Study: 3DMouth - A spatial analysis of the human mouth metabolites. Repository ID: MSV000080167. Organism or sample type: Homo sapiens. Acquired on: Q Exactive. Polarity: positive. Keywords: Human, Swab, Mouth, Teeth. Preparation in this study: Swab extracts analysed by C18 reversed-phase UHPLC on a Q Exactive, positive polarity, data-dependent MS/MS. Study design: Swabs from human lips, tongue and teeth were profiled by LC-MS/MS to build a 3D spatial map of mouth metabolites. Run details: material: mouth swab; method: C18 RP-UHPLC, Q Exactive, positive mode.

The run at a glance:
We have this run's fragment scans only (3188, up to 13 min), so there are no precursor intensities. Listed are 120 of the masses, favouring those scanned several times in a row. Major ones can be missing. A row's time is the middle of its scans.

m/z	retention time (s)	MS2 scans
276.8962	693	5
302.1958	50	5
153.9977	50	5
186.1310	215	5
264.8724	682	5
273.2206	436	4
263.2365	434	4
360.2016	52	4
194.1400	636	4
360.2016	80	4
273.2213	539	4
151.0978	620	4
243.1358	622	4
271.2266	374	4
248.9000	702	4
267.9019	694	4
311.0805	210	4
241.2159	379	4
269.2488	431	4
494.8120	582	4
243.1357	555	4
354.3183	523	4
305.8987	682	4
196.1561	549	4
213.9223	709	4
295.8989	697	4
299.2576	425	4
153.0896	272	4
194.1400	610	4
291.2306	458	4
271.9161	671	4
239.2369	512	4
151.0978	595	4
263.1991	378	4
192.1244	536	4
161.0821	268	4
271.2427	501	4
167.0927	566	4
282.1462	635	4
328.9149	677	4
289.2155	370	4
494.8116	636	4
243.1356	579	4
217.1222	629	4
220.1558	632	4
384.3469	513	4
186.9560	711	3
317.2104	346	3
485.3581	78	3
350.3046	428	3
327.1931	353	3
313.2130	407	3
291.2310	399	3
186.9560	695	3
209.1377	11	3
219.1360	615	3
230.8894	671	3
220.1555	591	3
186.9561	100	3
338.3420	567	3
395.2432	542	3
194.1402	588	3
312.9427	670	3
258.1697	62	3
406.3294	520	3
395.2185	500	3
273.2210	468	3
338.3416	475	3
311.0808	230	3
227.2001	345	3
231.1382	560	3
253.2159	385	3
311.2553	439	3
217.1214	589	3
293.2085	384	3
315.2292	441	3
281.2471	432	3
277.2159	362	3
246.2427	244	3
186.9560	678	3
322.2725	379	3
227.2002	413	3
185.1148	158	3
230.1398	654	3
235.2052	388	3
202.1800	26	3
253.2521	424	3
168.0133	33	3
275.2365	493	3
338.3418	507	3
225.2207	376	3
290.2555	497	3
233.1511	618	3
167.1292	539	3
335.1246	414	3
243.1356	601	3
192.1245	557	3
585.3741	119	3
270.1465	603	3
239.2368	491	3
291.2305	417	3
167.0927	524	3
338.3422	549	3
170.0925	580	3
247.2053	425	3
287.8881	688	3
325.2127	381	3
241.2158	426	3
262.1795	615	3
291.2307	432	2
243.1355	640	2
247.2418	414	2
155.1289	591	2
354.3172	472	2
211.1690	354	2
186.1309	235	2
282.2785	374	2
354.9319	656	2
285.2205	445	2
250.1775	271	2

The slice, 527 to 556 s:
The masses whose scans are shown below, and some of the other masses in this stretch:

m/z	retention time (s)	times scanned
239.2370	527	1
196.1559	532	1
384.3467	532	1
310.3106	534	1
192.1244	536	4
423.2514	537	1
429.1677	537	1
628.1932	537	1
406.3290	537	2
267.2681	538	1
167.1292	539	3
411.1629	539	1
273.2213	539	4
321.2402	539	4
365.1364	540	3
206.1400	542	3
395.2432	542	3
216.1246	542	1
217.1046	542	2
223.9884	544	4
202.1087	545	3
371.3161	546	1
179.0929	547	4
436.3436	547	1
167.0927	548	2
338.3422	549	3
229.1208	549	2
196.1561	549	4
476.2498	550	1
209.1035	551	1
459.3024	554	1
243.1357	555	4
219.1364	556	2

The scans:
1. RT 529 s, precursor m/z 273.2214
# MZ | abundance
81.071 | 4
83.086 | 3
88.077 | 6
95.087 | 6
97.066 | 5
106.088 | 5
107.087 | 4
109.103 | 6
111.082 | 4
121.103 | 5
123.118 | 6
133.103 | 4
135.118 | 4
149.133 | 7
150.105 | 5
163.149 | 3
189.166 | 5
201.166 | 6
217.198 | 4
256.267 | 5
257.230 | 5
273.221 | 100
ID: The ion is C19H29O+.

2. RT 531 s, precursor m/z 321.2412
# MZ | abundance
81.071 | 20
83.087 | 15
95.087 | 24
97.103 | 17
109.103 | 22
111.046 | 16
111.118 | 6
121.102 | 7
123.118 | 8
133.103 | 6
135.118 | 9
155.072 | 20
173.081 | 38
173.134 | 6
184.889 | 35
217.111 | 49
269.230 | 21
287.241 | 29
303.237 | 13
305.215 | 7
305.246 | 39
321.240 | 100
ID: Ion formula probably C18H34NaO3+. A better scan would help confirm this. Some main peaks are unassigned, so the spectrum may be mixed.

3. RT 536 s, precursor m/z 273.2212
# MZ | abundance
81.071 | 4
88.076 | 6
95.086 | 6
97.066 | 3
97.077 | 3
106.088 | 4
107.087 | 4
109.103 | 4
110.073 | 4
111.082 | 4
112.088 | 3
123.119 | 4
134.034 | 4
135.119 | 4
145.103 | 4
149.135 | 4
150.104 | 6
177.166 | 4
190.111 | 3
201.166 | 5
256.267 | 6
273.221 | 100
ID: Ion formula probably C19H29O+. A better scan would help confirm this.

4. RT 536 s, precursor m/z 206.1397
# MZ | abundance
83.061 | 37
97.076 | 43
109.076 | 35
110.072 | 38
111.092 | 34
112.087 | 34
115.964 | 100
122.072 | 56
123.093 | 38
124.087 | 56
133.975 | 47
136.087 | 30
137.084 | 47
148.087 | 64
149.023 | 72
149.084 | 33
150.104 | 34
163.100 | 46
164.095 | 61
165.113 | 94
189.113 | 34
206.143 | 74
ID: Losses from the precursor: NH3 to 189.113. Low-mass fragments fit 148.087 C8H10N3+, 124.087 C6H10N3+, 123.093 C7H11N2+, 97.076 C5H9N2+, 83.061 C4H7N2+.

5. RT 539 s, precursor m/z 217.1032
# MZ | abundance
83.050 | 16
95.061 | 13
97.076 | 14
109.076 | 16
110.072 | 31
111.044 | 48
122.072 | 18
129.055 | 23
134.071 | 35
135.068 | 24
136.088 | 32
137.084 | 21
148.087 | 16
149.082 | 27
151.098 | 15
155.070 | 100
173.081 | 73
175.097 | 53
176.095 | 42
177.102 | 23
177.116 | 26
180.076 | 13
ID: No confident match or formula.

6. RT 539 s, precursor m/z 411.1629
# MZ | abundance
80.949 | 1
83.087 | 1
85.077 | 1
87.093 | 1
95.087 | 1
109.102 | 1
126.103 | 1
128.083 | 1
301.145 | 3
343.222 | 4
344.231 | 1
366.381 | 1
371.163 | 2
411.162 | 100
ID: Ion formula probably C18H28NaO9+. Another ion of the same compound would help confirm this.

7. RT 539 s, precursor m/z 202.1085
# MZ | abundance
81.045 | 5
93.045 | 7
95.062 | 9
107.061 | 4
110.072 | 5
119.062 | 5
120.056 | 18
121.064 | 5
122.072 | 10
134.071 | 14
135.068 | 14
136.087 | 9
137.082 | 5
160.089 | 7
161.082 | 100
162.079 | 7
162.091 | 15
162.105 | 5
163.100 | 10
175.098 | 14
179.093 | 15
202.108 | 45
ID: The ion is C10H12N5+.

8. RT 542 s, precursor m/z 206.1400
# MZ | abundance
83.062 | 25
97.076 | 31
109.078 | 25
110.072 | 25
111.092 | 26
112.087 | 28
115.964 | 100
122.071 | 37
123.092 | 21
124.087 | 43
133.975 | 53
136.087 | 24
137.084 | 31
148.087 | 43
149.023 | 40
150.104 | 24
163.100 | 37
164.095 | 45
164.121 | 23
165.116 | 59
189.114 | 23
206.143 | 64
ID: Losses from the precursor: NH3 to 189.114. Low-mass fragments fit 148.087 C8H10N3+, 124.087 C6H10N3+, 122.071 C6H8N3+, 111.092 C6H11N2+, 97.076 C5H9N2+.

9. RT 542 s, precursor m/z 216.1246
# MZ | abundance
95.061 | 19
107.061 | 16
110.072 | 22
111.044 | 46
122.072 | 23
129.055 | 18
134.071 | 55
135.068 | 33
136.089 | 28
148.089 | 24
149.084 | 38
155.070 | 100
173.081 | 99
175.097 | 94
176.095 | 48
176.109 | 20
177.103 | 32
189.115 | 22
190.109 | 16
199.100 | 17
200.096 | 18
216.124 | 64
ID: Losses from the precursor: NH3 to 199.100, HCN to 189.115. Ion formula probably C11H14N5+. The call may need more than this one scan.

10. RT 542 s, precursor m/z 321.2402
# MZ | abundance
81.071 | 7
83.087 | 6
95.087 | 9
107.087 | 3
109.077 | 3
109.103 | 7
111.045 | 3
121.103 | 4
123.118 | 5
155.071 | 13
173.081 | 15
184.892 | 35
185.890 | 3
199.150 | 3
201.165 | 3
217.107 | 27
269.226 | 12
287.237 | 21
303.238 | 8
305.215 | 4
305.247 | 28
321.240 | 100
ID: Ion formula probably C18H34NaO3+. A better scan would help confirm this.

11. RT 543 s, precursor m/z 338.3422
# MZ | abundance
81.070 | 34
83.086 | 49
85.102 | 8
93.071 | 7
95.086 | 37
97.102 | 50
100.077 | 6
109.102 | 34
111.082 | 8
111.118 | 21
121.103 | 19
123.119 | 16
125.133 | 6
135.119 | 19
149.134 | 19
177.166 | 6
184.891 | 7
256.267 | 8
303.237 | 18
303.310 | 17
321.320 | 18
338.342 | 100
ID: Assigned ions: 111.118 C8H15+, 109.102 C8H13+, 97.102 C7H13+, 95.086 C7H11+, 83.086 C6H11+, 81.070 C6H9+. Ion C22H44NO+, likely [M+H]+ of C22H43NO; structure open. Likely class: Fatty Acyls.

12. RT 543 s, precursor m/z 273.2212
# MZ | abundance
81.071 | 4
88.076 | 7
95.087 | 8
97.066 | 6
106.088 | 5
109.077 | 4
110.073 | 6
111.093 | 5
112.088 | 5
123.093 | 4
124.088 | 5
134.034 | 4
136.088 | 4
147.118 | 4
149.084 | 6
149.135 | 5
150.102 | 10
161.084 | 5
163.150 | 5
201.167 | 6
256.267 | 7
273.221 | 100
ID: Ion formula probably C19H29O+. A better scan would help confirm this.

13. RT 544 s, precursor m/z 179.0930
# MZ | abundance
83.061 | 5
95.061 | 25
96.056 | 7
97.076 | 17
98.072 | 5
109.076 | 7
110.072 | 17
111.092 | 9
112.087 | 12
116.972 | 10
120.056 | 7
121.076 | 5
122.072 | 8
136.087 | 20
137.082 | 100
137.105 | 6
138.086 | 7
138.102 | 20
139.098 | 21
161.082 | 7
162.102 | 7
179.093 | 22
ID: Losses from the precursor: C2H2O to 137.082, HNCO to 136.087. Ion C8H11N4O+, likely [M+H]+ of C8H10N4O; structure open.

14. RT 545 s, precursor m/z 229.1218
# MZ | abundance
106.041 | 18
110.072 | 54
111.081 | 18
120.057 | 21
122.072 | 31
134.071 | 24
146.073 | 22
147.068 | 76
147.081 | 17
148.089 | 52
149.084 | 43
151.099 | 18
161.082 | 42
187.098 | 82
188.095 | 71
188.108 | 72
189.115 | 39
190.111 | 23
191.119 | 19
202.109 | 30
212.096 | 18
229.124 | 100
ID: Losses from the precursor: NH3 to 212.096.

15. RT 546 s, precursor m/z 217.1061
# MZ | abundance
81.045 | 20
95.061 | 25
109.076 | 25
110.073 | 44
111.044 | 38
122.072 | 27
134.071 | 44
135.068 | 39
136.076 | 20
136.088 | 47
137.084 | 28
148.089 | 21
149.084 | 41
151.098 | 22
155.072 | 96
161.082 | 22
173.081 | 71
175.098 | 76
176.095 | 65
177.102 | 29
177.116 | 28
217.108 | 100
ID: Losses from the precursor: C2H2O to 175.098. Ion formula probably C9H14N4NaO+. A better scan would help confirm this.

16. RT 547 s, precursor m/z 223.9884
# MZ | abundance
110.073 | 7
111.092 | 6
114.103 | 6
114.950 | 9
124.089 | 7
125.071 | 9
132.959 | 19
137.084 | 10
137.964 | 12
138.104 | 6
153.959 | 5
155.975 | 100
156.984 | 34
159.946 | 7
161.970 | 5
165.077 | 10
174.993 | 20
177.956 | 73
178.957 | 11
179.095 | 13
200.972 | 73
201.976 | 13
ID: Reads as inorganic or metal-containing ion.

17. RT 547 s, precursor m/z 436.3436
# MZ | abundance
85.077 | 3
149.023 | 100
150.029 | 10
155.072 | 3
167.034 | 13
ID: Ion C26H46NO4+, likely [M+NH4]+ of C26H42O4; structure open. Likely class: Benzene and substituted derivatives.
Structure candidates for C26H42O4 [M+NH4]+, most likely first:
  10% Dinonyl phthalate, CCCCCCCCCOC(=O)c1ccccc1C(=O)OCCCCCCCCC
  3% dinonan-2-yl benzene-1,3-dicarboxylate, CCCCCCCC(C)OC(=O)c1cccc(C(=O)OC(C)CCCCCCC)c1
  3% Di(2,6-dimethyl-4-heptyl) phthalate, CC(C)CC(CC(C)C)OC(=O)c1ccccc1C(=O)OC(CC(C)C)CC(C)C
  84% not listed

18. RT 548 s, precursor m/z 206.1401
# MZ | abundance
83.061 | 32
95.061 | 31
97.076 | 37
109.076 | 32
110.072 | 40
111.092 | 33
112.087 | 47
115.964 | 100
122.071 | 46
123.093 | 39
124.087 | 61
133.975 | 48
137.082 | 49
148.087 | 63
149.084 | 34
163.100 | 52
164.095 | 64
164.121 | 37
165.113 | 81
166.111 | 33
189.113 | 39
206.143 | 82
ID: Losses from the precursor: NH3 to 189.113. Low-mass fragments fit 124.087 C6H10N3+, 122.071 C6H8N3+, 111.092 C6H11N2+, 109.076 C6H9N2+, 97.076 C5H9N2+.

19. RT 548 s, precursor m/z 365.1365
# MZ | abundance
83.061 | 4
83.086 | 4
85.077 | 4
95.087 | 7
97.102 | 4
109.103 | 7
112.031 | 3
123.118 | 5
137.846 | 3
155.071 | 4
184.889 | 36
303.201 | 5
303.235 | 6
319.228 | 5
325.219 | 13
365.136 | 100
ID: Low-mass fragments fit 123.118 C9H15+, 109.103 C8H13+, 95.087 C7H11+, 83.086 C6H11+, 83.061 C4H7N2+.

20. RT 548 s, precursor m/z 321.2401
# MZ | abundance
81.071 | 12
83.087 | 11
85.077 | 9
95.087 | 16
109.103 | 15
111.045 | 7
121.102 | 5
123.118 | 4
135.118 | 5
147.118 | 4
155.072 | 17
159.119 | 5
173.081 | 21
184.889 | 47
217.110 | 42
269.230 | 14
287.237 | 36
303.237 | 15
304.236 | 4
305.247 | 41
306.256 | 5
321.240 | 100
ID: Ion formula probably C18H34NaO3+. A better scan would help confirm this.

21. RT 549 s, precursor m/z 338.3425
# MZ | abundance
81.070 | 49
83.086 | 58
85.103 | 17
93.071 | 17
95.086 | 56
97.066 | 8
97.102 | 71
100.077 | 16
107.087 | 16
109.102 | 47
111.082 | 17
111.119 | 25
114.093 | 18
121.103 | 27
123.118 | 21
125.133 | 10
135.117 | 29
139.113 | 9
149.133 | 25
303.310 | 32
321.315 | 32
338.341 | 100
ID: Ion C22H44NO+, likely [M+H]+ of C22H43NO; structure open. Likely class: Fatty Acyls.

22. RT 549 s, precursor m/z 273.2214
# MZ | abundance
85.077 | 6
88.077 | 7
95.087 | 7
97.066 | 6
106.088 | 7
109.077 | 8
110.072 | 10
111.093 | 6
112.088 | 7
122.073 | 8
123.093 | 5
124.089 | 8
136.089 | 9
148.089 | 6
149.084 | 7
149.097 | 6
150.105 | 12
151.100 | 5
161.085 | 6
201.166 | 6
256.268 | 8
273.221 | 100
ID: Low-mass fragments fit 149.097 C10H13O+, 97.066 C6H9O+, 95.087 C7H11+.

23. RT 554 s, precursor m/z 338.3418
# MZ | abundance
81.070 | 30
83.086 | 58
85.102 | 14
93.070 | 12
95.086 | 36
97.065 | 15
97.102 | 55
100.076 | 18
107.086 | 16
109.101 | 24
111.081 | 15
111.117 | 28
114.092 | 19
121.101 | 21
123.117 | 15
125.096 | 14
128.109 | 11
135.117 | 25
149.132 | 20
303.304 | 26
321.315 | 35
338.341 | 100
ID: Ion C22H44NO+, likely [M+H]+ of C22H43NO; structure open. Likely class: Fatty Acyls.

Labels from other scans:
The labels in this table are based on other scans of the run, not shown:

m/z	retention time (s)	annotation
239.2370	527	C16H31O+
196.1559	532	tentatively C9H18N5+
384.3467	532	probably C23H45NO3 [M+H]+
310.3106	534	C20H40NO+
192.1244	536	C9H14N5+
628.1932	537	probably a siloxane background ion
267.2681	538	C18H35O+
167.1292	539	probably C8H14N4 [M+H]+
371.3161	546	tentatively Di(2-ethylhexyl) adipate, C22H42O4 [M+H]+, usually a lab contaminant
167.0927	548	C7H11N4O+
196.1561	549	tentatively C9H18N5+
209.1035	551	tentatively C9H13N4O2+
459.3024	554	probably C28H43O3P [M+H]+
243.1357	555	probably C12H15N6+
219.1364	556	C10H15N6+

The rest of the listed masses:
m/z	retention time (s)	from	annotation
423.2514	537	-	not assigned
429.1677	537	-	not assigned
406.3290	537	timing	probably [M+Na]+ of the molecule that gives 384.3467 (C23H45NO3)
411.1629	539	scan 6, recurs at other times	tentatively C18H28NaO9+ (perhaps background, or a peak's tail)
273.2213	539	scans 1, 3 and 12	C19H29O+
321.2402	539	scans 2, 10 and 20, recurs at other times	tentatively C18H34NaO3+ (the spectrum may be mixed) (perhaps background, or a peak's tail)
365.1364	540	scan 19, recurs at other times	not assigned (perhaps background, or a peak's tail)
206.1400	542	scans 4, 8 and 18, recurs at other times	not assigned (perhaps background, or a peak's tail)
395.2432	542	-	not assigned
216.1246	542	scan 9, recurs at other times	tentatively C11H14N5+ (perhaps background, or a peak's tail)
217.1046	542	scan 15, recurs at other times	tentatively C9H14N4NaO+ (perhaps background, or a peak's tail)
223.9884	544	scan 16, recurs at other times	probably an inorganic or metal-containing ion (perhaps background, or a peak's tail)
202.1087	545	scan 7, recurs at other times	C10H12N5+ (perhaps background, or a peak's tail)
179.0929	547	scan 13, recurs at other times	probably C8H10N4O [M+H]+ (perhaps background, or a peak's tail)
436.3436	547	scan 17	probably C26H42O4 [M+NH4]+
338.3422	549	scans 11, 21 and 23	probably C22H43NO [M+H]+
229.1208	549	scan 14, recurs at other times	not assigned (perhaps background, or a peak's tail)
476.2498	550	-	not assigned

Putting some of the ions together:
- At 532 s, 2 masses probably come from one molecule, C23H45NO3: 384.3467 [M+H]+ and 406.3290 [M+Na]+.